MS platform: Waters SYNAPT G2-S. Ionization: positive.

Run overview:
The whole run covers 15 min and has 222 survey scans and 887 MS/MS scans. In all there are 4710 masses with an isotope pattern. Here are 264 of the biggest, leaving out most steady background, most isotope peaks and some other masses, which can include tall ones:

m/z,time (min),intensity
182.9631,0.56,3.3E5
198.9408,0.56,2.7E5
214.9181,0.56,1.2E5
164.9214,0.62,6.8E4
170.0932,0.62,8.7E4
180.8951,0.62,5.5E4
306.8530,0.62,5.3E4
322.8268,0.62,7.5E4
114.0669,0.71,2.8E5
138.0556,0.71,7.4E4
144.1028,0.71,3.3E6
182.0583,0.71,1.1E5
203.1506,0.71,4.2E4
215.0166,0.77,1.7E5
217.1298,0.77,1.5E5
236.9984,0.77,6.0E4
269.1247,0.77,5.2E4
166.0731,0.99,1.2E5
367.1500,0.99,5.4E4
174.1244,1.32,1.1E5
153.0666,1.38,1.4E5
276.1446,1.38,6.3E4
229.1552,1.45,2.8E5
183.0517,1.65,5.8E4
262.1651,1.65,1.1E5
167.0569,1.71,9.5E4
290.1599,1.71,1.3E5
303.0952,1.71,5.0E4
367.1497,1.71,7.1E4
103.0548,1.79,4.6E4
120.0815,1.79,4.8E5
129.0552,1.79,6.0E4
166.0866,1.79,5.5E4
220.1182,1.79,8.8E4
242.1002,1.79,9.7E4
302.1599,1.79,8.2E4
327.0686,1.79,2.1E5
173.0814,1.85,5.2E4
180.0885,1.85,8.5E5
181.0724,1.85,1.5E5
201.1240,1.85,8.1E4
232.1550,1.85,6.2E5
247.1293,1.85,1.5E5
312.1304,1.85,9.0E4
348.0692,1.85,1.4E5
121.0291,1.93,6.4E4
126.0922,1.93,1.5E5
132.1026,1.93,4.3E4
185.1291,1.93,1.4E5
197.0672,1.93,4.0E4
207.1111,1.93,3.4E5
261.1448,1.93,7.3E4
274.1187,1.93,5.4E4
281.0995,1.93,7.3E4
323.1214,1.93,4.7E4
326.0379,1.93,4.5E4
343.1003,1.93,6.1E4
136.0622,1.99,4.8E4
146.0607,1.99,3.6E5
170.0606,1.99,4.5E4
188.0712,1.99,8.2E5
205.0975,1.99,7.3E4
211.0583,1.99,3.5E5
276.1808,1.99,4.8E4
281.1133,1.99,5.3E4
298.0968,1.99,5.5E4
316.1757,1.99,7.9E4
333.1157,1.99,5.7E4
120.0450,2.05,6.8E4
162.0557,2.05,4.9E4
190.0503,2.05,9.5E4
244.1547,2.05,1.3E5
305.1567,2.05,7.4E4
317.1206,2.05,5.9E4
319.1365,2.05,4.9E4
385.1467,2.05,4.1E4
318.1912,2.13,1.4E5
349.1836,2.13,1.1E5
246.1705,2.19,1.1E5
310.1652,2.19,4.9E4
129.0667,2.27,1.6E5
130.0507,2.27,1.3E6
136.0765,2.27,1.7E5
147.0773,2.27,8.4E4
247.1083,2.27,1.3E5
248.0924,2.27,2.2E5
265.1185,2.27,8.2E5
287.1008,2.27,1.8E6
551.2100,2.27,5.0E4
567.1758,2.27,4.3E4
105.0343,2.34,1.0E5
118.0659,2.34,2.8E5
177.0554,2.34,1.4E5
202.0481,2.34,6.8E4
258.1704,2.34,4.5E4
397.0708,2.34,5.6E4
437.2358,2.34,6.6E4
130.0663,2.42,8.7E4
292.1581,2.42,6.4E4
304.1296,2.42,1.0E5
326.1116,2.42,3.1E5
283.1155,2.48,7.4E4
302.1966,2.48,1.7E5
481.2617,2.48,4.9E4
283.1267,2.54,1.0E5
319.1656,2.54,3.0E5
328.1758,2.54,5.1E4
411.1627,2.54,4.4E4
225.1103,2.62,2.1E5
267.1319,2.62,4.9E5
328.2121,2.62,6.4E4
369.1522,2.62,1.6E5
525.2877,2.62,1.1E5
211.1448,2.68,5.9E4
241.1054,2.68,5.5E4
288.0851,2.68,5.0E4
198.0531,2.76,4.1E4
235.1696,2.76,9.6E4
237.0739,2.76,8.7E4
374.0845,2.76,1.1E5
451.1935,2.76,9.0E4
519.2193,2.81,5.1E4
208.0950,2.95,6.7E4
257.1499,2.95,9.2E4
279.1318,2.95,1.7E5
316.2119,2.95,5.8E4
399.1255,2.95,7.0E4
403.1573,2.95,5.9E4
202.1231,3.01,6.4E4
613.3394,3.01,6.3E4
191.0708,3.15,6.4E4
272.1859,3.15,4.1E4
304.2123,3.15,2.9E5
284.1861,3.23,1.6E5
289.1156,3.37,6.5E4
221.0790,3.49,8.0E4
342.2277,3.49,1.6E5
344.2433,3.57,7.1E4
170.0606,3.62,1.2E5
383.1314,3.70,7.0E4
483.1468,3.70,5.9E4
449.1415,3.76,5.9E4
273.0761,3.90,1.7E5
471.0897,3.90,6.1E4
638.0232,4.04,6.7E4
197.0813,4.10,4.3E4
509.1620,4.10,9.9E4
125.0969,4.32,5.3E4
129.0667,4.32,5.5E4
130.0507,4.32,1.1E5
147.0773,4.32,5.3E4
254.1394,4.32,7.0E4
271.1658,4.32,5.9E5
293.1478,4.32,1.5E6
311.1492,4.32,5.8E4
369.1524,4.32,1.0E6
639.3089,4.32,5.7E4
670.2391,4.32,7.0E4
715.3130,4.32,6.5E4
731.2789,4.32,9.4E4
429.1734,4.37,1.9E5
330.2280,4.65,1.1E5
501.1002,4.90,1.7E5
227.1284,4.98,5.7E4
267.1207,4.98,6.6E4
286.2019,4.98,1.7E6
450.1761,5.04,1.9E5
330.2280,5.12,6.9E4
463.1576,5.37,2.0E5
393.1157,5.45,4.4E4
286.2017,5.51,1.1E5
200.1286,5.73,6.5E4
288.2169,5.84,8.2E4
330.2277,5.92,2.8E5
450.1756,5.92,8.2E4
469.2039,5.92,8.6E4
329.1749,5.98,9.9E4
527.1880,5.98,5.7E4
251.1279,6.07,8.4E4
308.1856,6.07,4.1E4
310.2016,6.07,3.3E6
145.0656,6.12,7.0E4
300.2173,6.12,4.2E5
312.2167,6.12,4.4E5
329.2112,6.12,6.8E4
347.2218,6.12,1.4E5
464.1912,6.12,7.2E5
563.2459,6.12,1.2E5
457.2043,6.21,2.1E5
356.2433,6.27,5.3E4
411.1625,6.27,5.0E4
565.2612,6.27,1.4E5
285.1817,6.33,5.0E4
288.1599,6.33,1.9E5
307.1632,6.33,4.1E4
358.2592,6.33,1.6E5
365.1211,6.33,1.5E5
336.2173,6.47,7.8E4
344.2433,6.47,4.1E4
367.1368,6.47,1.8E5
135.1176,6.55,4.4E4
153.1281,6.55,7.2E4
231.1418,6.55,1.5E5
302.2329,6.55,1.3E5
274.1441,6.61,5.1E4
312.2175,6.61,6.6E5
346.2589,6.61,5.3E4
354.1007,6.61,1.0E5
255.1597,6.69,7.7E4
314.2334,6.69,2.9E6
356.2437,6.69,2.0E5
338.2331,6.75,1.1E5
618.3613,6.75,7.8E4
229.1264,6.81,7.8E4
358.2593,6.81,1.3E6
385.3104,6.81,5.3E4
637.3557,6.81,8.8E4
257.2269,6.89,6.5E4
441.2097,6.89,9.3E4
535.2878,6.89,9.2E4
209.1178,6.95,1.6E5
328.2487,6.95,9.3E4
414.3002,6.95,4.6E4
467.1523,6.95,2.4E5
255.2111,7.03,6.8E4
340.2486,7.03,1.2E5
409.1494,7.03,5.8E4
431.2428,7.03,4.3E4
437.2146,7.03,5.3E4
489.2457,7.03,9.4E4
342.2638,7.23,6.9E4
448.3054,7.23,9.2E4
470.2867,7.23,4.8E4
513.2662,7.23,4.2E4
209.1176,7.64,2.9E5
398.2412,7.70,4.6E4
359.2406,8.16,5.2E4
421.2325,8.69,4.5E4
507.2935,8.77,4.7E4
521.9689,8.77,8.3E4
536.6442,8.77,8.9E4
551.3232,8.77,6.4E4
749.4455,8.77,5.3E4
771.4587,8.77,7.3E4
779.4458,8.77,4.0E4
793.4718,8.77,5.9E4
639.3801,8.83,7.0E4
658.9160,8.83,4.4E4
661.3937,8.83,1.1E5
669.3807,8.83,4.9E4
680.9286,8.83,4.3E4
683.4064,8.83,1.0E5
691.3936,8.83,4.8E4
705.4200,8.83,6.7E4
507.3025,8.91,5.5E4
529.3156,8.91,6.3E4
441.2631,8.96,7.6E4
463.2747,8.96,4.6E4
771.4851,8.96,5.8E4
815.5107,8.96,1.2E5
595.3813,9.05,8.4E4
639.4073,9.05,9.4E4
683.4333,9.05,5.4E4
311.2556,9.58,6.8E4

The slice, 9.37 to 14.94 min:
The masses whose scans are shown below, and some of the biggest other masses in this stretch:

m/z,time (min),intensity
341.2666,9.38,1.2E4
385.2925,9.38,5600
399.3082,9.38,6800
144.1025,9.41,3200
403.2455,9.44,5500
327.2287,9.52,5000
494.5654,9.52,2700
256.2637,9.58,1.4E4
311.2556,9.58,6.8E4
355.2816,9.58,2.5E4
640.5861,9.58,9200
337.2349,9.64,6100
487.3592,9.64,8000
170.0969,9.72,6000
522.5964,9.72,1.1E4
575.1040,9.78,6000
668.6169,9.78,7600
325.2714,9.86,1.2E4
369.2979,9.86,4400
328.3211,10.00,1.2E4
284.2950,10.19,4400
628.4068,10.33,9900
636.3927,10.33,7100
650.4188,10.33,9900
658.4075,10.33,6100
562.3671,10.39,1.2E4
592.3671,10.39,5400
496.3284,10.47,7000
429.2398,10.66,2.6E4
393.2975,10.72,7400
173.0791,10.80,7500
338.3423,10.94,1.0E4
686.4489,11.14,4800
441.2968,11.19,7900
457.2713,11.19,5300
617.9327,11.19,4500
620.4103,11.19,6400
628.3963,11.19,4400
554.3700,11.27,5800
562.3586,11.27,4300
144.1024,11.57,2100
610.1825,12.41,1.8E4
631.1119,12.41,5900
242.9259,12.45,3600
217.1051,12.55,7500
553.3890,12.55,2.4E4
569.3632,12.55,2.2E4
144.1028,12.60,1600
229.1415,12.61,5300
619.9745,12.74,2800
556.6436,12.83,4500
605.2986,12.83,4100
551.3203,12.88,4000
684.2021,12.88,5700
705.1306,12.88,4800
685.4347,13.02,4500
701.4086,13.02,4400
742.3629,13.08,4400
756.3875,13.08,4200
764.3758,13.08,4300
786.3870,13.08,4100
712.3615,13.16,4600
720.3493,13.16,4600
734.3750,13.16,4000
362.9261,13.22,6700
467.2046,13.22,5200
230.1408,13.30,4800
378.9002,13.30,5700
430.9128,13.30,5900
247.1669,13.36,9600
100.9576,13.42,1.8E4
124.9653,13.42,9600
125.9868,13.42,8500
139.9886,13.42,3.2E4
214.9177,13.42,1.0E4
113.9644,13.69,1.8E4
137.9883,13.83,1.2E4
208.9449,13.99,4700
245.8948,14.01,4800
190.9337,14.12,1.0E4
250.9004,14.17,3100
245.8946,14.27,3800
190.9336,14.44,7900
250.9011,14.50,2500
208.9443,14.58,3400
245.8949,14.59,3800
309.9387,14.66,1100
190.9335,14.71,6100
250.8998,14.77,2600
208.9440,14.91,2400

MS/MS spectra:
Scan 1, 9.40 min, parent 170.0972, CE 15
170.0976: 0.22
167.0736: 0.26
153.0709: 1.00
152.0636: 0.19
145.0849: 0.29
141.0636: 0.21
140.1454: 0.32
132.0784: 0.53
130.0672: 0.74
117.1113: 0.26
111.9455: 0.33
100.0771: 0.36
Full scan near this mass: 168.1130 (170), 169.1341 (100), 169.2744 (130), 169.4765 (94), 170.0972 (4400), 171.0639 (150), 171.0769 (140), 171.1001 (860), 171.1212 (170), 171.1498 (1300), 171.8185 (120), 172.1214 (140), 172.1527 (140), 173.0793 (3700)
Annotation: The ion is C12H12N+. This scan alone may not settle the call. Some main peaks are unassigned, so the spectrum may be mixed.

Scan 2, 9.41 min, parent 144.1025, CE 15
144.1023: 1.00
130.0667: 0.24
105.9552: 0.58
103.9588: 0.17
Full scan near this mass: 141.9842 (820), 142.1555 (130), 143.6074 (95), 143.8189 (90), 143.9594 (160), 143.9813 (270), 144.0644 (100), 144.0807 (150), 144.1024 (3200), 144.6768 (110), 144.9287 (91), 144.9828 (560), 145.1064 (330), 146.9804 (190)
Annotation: Tentative composition C7H14NO2+. This scan alone may not settle the call. The spectrum may be mixed.

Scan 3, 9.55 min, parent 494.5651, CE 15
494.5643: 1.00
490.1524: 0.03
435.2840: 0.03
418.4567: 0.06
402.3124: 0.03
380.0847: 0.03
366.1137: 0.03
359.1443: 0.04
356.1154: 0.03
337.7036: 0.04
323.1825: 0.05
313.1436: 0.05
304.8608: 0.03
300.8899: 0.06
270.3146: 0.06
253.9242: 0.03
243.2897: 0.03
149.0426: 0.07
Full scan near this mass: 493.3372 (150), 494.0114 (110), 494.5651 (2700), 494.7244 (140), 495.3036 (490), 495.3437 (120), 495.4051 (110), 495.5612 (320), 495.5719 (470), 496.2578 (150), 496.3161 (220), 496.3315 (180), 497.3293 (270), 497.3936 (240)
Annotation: Tentative composition C34H72N+. This scan alone may not settle the call.

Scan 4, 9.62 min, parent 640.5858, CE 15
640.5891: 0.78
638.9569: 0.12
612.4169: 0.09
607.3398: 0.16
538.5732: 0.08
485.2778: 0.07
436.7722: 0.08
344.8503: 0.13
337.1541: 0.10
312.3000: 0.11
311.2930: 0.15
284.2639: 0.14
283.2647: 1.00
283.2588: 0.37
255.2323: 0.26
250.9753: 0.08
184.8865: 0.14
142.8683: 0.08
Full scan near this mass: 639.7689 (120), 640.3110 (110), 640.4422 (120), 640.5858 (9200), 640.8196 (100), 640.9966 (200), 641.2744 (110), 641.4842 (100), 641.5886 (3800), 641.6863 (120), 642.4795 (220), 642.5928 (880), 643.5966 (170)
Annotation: Tentative composition C39H78NO5+. Estimated probability 0.69.
Annotated peaks: 255.2323 C16H31O2+ | 283.2647 C18H35O2+ | 311.2930 C20H39O2+ | 640.5891 precursor

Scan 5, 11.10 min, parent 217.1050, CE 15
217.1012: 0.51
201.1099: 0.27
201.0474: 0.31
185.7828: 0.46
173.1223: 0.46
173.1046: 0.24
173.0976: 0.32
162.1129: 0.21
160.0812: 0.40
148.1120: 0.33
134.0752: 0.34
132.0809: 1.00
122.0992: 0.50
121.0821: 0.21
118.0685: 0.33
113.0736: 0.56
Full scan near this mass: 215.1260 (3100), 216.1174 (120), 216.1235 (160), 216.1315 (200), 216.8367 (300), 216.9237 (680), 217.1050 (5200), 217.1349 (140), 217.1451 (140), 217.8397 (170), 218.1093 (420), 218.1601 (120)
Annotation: No confident formula. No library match.

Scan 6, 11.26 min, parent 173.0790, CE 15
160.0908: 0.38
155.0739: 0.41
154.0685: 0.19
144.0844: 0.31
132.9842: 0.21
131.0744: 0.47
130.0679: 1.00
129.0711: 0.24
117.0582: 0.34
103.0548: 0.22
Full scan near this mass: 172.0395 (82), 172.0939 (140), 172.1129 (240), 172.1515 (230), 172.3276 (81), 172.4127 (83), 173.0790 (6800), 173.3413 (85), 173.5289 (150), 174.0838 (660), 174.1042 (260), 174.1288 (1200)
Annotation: No confident formula. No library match.

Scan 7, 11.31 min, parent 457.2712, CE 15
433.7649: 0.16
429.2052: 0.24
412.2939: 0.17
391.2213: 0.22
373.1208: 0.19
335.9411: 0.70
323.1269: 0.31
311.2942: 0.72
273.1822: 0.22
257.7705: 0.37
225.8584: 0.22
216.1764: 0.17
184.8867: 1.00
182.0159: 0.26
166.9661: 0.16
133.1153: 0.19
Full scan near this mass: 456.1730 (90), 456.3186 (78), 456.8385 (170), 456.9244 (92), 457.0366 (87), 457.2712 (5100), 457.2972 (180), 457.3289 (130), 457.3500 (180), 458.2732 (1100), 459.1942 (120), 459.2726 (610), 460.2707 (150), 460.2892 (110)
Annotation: Tentative composition C26H42KO4+. This ion alone may not settle the call. Some main peaks are unassigned, so the spectrum may be mixed.

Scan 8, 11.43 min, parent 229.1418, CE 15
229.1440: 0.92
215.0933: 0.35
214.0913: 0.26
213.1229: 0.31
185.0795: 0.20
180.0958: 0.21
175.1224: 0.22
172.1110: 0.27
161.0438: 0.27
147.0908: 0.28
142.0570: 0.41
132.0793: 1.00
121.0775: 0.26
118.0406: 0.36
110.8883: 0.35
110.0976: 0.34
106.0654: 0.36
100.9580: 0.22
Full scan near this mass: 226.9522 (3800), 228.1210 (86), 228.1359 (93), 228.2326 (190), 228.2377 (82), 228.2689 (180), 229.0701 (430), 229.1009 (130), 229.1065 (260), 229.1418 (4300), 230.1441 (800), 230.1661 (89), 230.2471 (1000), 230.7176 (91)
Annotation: Low-mass fragments fit 110.0976 C7H12N+, 106.0654 C7H8N+. No confident formula. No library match.

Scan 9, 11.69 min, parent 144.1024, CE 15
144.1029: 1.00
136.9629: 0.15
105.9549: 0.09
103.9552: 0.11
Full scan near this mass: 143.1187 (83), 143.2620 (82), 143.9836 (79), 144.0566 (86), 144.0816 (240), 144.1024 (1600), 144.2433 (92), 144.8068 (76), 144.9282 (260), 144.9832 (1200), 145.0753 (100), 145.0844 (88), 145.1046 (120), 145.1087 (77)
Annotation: Tentative composition C7H14NO2+. The spectrum may be mixed.

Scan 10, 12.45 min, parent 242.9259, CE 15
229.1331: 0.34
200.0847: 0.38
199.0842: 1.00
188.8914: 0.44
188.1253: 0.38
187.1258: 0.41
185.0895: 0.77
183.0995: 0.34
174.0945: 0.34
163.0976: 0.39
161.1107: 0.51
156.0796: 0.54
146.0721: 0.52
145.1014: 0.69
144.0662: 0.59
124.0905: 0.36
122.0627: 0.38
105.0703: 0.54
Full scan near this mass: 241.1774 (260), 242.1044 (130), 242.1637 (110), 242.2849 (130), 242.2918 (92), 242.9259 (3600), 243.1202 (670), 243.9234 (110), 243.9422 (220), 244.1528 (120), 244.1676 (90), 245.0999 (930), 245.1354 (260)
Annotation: No confident formula. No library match.

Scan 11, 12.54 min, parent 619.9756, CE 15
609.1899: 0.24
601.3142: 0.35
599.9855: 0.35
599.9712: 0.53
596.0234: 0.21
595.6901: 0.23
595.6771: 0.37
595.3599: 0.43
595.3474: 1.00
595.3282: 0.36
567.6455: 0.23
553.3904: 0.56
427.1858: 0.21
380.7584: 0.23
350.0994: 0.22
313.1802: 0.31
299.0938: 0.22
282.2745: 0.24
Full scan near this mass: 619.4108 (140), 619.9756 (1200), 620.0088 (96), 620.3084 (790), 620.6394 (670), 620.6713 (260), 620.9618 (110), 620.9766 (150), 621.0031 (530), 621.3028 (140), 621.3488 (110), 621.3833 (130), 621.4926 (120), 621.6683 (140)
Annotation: Precursor loses HF to 599.9712. No confident formula. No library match. The spectrum may be mixed.

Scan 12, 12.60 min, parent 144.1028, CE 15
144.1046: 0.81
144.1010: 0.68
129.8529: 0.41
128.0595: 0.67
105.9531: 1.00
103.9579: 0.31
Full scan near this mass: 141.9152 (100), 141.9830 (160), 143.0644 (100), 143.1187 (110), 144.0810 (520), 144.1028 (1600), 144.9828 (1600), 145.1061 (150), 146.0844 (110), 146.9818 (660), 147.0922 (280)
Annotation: The ion is C7H14NO2+. This scan alone may not settle the call. Some main peaks are unassigned, so the spectrum may be mixed. The spectrum may be mixed.

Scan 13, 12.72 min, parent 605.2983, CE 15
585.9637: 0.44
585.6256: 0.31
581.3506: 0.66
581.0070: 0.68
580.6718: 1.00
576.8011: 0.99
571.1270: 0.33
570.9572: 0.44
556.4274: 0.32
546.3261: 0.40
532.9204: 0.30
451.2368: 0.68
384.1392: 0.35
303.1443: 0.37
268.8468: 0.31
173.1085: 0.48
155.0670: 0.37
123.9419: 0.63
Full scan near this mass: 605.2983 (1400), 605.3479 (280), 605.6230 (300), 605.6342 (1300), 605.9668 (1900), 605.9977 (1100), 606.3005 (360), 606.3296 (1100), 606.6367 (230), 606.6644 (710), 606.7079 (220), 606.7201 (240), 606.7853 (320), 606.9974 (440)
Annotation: Likely multiply charged ion. This ion alone may not settle the call. Estimated probability 0.90. The spectrum may be mixed.

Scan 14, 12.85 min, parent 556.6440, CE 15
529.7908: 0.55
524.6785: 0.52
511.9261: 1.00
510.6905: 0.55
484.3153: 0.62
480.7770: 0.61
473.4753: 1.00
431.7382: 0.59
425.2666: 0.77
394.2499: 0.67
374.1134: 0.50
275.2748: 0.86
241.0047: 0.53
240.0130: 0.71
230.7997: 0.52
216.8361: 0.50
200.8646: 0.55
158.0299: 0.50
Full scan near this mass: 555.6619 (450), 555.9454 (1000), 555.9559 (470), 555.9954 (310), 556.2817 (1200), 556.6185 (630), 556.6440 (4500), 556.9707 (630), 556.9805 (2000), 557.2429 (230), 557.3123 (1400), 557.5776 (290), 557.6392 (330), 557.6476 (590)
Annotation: Likely multiply charged ion. This ion alone may not settle the call. Estimated probability 0.90. The spectrum may be mixed.

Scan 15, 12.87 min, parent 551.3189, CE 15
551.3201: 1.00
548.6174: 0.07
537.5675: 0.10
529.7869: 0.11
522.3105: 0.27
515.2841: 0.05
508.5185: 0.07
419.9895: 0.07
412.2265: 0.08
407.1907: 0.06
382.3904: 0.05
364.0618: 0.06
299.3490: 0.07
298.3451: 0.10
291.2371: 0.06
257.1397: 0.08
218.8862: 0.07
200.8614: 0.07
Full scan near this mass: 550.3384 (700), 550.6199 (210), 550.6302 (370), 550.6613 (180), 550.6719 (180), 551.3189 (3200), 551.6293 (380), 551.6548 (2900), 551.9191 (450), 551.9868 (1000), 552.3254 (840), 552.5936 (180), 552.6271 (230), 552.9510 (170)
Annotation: Likely multiply charged ion. This ion alone may not settle the call. Estimated probability 0.90. The spectrum may be mixed.

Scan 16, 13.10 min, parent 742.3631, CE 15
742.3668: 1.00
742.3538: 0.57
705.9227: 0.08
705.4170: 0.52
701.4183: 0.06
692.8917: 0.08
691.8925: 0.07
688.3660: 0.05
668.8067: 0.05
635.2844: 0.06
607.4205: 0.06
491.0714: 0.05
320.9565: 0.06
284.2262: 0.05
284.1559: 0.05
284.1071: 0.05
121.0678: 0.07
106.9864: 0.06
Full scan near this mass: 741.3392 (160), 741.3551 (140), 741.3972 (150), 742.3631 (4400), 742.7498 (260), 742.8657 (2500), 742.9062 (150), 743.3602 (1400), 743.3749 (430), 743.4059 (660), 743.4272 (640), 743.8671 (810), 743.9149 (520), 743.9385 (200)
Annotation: Likely multiply charged ion. This ion alone may not settle the call. Estimated probability 0.90. The spectrum may be mixed.

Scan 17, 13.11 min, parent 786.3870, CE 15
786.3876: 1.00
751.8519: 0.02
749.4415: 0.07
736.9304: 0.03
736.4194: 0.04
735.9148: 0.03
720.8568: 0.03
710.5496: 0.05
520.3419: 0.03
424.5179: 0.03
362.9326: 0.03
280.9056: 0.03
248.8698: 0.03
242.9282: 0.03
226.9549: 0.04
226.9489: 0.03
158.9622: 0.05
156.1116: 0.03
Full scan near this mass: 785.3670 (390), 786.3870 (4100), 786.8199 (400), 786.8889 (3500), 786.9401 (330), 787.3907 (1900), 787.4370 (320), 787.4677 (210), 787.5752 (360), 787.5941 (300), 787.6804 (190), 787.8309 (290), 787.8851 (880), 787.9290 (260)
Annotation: Likely multiply charged ion. This ion alone may not settle the call. Estimated probability 0.90. The spectrum may be mixed.

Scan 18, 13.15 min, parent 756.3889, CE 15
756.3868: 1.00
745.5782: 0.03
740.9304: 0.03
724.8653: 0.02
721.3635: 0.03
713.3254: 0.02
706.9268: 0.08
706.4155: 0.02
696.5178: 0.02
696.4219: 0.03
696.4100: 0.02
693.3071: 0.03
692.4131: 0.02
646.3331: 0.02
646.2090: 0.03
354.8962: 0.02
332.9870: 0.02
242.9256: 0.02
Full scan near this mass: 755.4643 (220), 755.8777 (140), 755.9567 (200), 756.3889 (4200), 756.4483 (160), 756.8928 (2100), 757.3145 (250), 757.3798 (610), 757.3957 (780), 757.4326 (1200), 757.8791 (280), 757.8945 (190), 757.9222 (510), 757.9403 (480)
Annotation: Likely multiply charged ion. This ion alone may not settle the call. Estimated probability 0.90. The spectrum may be mixed.

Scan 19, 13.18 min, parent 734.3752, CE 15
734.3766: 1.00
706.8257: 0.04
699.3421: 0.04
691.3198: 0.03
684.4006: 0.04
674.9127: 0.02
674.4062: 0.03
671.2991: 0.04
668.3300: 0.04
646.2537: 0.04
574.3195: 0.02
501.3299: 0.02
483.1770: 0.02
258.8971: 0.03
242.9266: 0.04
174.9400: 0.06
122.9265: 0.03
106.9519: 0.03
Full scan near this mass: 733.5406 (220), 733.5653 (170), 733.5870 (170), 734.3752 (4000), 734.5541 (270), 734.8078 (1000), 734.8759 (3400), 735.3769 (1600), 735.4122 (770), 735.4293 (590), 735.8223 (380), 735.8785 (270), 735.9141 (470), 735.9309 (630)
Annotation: Likely multiply charged ion. This ion alone may not settle the call. Estimated probability 0.90. The spectrum may be mixed.

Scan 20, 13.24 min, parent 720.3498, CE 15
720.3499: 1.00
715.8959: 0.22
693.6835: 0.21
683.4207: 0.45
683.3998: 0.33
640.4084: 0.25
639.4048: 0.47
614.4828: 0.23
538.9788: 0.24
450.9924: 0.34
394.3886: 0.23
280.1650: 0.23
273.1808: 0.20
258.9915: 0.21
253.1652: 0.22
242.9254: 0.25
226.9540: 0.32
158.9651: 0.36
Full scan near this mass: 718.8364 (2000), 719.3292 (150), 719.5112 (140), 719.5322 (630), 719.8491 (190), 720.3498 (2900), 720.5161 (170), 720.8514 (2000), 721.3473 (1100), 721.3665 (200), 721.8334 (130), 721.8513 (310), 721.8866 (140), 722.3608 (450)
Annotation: Likely multiply charged ion. This ion alone may not settle the call. Estimated probability 0.90. The spectrum may be mixed.

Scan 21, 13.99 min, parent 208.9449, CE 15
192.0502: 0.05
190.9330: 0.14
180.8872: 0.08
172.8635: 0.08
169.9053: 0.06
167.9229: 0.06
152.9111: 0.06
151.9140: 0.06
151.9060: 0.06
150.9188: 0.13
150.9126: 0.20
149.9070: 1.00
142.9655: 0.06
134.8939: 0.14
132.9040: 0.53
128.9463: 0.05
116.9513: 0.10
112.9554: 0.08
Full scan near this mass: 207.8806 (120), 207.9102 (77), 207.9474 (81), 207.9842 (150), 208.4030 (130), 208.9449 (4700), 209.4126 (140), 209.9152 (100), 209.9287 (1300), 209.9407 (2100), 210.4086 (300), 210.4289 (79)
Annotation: Likely inorganic or metal-containing ion. Estimated probability 0.80.

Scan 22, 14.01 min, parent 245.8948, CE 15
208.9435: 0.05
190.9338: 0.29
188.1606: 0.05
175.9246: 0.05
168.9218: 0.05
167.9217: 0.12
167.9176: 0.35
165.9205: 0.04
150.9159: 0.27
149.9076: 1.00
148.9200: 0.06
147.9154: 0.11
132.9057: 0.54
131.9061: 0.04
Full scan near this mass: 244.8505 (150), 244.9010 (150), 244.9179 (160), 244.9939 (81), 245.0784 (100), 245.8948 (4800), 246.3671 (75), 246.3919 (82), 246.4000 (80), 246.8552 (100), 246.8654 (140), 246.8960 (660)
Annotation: Likely inorganic or metal-containing ion. Estimated probability 0.80.

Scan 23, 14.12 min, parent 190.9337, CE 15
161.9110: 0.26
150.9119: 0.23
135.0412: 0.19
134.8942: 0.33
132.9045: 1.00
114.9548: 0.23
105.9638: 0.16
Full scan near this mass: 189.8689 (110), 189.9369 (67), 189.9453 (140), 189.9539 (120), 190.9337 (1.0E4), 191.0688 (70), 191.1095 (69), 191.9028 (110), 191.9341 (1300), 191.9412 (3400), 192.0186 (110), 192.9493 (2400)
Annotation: Likely inorganic or metal-containing ion. This scan alone may not settle the call. Estimated probability 0.78.

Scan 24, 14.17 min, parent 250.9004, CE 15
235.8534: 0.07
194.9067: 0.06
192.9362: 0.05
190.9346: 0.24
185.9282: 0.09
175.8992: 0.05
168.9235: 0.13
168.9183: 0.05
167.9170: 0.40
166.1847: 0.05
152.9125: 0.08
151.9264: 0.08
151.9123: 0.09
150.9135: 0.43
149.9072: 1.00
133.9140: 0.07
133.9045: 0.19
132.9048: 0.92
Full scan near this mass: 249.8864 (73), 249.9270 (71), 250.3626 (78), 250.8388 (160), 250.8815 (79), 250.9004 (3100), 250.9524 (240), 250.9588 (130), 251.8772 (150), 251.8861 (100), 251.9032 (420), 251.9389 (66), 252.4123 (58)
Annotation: Likely inorganic or metal-containing ion. Estimated probability 0.80.

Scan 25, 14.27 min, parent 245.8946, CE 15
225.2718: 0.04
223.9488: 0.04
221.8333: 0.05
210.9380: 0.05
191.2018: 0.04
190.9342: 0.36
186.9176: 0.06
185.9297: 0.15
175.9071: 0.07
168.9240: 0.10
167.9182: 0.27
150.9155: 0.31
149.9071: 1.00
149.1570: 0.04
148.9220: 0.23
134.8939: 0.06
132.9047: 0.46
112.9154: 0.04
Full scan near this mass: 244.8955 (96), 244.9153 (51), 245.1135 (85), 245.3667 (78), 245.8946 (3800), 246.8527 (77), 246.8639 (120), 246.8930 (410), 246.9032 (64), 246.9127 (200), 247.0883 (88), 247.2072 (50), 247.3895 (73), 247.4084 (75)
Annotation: Likely inorganic or metal-containing ion. Estimated probability 0.80.

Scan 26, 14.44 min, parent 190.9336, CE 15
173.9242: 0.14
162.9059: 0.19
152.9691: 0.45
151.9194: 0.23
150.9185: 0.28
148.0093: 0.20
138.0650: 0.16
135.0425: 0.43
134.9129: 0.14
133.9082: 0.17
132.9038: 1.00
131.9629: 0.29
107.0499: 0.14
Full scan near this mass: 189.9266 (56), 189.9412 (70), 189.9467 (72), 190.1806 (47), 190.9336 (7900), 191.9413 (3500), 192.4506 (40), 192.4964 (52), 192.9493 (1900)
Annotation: Likely inorganic or metal-containing ion. This scan alone may not settle the call. Estimated probability 0.78.

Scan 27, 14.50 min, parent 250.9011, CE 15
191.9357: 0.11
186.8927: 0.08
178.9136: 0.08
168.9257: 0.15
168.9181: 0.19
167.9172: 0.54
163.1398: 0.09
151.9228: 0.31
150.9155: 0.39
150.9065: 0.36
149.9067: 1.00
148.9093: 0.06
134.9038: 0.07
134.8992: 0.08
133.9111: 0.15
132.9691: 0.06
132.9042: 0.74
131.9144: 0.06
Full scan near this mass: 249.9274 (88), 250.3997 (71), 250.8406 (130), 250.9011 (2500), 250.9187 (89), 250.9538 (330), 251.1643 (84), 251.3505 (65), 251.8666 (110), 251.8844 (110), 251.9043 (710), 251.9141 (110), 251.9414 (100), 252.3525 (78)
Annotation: Likely inorganic or metal-containing ion. Estimated probability 0.80.

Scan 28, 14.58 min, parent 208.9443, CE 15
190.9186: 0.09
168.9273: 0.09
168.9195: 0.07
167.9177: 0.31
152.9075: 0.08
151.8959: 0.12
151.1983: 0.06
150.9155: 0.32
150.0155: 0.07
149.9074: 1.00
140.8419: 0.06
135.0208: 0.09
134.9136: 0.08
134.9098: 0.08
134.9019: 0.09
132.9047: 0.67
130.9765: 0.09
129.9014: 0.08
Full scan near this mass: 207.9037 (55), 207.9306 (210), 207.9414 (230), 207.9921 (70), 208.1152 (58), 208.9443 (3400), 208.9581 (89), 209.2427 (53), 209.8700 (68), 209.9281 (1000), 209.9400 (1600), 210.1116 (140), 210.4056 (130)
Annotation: Likely inorganic or metal-containing ion. Estimated probability 0.80.

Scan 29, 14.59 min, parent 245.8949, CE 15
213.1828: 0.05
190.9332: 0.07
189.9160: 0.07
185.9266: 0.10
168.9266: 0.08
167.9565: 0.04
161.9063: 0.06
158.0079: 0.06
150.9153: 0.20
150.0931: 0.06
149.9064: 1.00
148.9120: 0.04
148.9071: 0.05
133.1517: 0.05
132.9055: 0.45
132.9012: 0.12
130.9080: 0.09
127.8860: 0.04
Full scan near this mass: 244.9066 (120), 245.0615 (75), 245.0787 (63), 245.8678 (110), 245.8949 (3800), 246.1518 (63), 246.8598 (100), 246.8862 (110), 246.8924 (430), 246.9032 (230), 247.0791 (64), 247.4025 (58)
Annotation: Likely inorganic or metal-containing ion. This scan alone may not settle the call. Estimated probability 0.78.

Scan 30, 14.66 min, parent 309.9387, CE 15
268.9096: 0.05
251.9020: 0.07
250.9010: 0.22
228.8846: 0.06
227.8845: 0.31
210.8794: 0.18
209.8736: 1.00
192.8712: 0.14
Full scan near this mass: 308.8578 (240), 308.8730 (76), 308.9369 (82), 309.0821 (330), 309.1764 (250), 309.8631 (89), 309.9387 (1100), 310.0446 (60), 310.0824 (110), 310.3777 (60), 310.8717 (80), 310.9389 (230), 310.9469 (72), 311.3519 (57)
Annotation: Likely inorganic or metal-containing ion. Estimated probability 0.80.

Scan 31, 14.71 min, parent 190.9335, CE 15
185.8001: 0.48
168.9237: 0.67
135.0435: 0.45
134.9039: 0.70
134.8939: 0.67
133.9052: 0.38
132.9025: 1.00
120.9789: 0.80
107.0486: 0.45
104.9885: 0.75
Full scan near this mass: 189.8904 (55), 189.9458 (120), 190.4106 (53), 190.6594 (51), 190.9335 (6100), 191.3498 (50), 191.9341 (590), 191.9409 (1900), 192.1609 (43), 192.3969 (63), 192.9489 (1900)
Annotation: Likely inorganic or metal-containing ion. This scan alone may not settle the call. Estimated probability 0.78.

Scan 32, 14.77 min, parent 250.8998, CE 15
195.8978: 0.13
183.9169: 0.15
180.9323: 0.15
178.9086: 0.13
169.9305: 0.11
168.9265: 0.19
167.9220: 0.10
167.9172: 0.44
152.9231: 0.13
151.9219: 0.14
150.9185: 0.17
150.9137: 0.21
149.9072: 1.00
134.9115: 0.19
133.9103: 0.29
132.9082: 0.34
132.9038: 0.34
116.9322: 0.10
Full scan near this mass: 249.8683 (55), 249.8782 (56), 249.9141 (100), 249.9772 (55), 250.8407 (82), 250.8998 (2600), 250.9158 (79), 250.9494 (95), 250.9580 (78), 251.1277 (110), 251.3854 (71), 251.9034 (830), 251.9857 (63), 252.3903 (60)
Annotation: Likely inorganic or metal-containing ion. This scan alone may not settle the call. Estimated probability 0.78.

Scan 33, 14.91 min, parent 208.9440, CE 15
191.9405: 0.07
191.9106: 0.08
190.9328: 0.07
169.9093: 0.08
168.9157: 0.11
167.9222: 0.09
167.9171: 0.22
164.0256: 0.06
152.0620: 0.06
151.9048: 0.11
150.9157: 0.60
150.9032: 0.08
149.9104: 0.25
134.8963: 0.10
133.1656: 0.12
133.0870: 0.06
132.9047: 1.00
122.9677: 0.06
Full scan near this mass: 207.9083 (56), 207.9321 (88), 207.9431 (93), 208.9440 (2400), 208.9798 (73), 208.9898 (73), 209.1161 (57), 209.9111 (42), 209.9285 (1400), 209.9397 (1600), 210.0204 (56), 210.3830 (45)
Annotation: Likely inorganic or metal-containing ion. This scan alone may not settle the call. Estimated probability 0.78.

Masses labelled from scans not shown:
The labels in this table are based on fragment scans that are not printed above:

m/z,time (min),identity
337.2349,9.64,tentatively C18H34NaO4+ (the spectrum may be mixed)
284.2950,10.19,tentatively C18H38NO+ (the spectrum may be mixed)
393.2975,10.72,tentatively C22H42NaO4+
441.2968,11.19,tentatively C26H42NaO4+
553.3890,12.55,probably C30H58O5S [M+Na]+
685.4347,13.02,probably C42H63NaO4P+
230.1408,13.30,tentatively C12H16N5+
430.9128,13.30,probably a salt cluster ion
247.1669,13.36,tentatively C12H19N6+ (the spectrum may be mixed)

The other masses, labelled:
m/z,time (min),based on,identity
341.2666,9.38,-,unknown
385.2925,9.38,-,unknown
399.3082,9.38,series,"probably an ethoxylated polymer, in a series with steps of C2H4O"
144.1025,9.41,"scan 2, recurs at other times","tentatively C7H14NO2+ (the spectrum may be mixed) (perhaps background, or a peak's tail)"
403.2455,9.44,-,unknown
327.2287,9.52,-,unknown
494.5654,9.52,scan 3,tentatively C34H72N+
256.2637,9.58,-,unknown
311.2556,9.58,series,"probably an ethoxylated polymer, in a series with steps of C2H4O"
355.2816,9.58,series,"probably an ethoxylated polymer, in a series with steps of C2H4O"
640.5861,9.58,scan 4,tentatively C39H78NO5+
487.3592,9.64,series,"probably an ethoxylated polymer, in a series with steps of C2H4O"
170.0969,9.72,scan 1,probably C12H12N+ (the spectrum may be mixed)
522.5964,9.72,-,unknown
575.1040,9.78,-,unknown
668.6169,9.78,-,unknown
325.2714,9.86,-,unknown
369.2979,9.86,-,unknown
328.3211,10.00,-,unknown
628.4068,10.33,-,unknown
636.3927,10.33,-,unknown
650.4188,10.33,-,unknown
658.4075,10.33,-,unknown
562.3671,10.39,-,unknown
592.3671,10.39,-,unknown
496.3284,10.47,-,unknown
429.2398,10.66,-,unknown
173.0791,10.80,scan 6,unknown
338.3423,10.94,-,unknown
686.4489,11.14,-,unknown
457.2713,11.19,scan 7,tentatively C26H42KO4+ (the spectrum may be mixed)
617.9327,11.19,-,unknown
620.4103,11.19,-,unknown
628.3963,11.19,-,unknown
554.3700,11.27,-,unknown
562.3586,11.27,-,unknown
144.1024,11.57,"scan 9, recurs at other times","tentatively C7H14NO2+ (the spectrum may be mixed) (perhaps background, or a peak's tail)"
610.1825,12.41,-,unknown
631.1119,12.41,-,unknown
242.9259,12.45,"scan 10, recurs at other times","unknown (perhaps background, or a peak's tail)"
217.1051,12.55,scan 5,unknown
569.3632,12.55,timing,probably [M+K]+ of the molecule that gives 553.3890 (C30H58O5S)
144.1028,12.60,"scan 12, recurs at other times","probably C7H14NO2+ (the spectrum may be mixed) (perhaps background, or a peak's tail)"
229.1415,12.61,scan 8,unknown
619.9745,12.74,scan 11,unknown
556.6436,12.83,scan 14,probably a multiply charged ion
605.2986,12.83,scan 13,probably a multiply charged ion
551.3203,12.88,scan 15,probably a multiply charged ion
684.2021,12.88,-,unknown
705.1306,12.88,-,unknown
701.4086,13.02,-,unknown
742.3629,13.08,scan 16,probably a multiply charged ion
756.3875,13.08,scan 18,probably a multiply charged ion
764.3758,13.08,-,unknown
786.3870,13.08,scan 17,probably a multiply charged ion
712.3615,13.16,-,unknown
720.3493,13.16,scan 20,probably a multiply charged ion
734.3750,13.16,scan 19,probably a multiply charged ion
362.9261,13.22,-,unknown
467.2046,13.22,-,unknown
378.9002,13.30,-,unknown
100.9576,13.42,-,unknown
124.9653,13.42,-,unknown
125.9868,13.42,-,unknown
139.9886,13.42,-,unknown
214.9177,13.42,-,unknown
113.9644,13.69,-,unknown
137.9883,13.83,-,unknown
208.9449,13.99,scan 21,probably an inorganic or metal-containing ion
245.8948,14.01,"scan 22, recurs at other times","probably an inorganic or metal-containing ion (perhaps background, or a peak's tail)"
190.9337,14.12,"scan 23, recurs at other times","probably an inorganic or metal-containing ion (perhaps background, or a peak's tail)"
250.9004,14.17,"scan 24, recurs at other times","probably an inorganic or metal-containing ion (perhaps background, or a peak's tail)"
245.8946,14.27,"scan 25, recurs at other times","probably an inorganic or metal-containing ion (perhaps background, or a peak's tail)"
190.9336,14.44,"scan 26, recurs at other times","probably an inorganic or metal-containing ion (perhaps background, or a peak's tail)"
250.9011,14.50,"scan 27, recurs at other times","probably an inorganic or metal-containing ion (perhaps background, or a peak's tail)"
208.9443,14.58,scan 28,probably an inorganic or metal-containing ion
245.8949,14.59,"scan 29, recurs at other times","probably an inorganic or metal-containing ion (perhaps background, or a peak's tail)"
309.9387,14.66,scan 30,probably an inorganic or metal-containing ion
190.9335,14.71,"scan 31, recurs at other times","probably an inorganic or metal-containing ion (perhaps background, or a peak's tail)"
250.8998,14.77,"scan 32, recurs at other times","probably an inorganic or metal-containing ion (perhaps background, or a peak's tail)"
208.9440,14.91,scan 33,probably an inorganic or metal-containing ion

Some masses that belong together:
- At 12.55 min, 2 masses probably come from one molecule, C30H58O5S: 553.3890 [M+Na]+ and 569.3632 [M+K]+.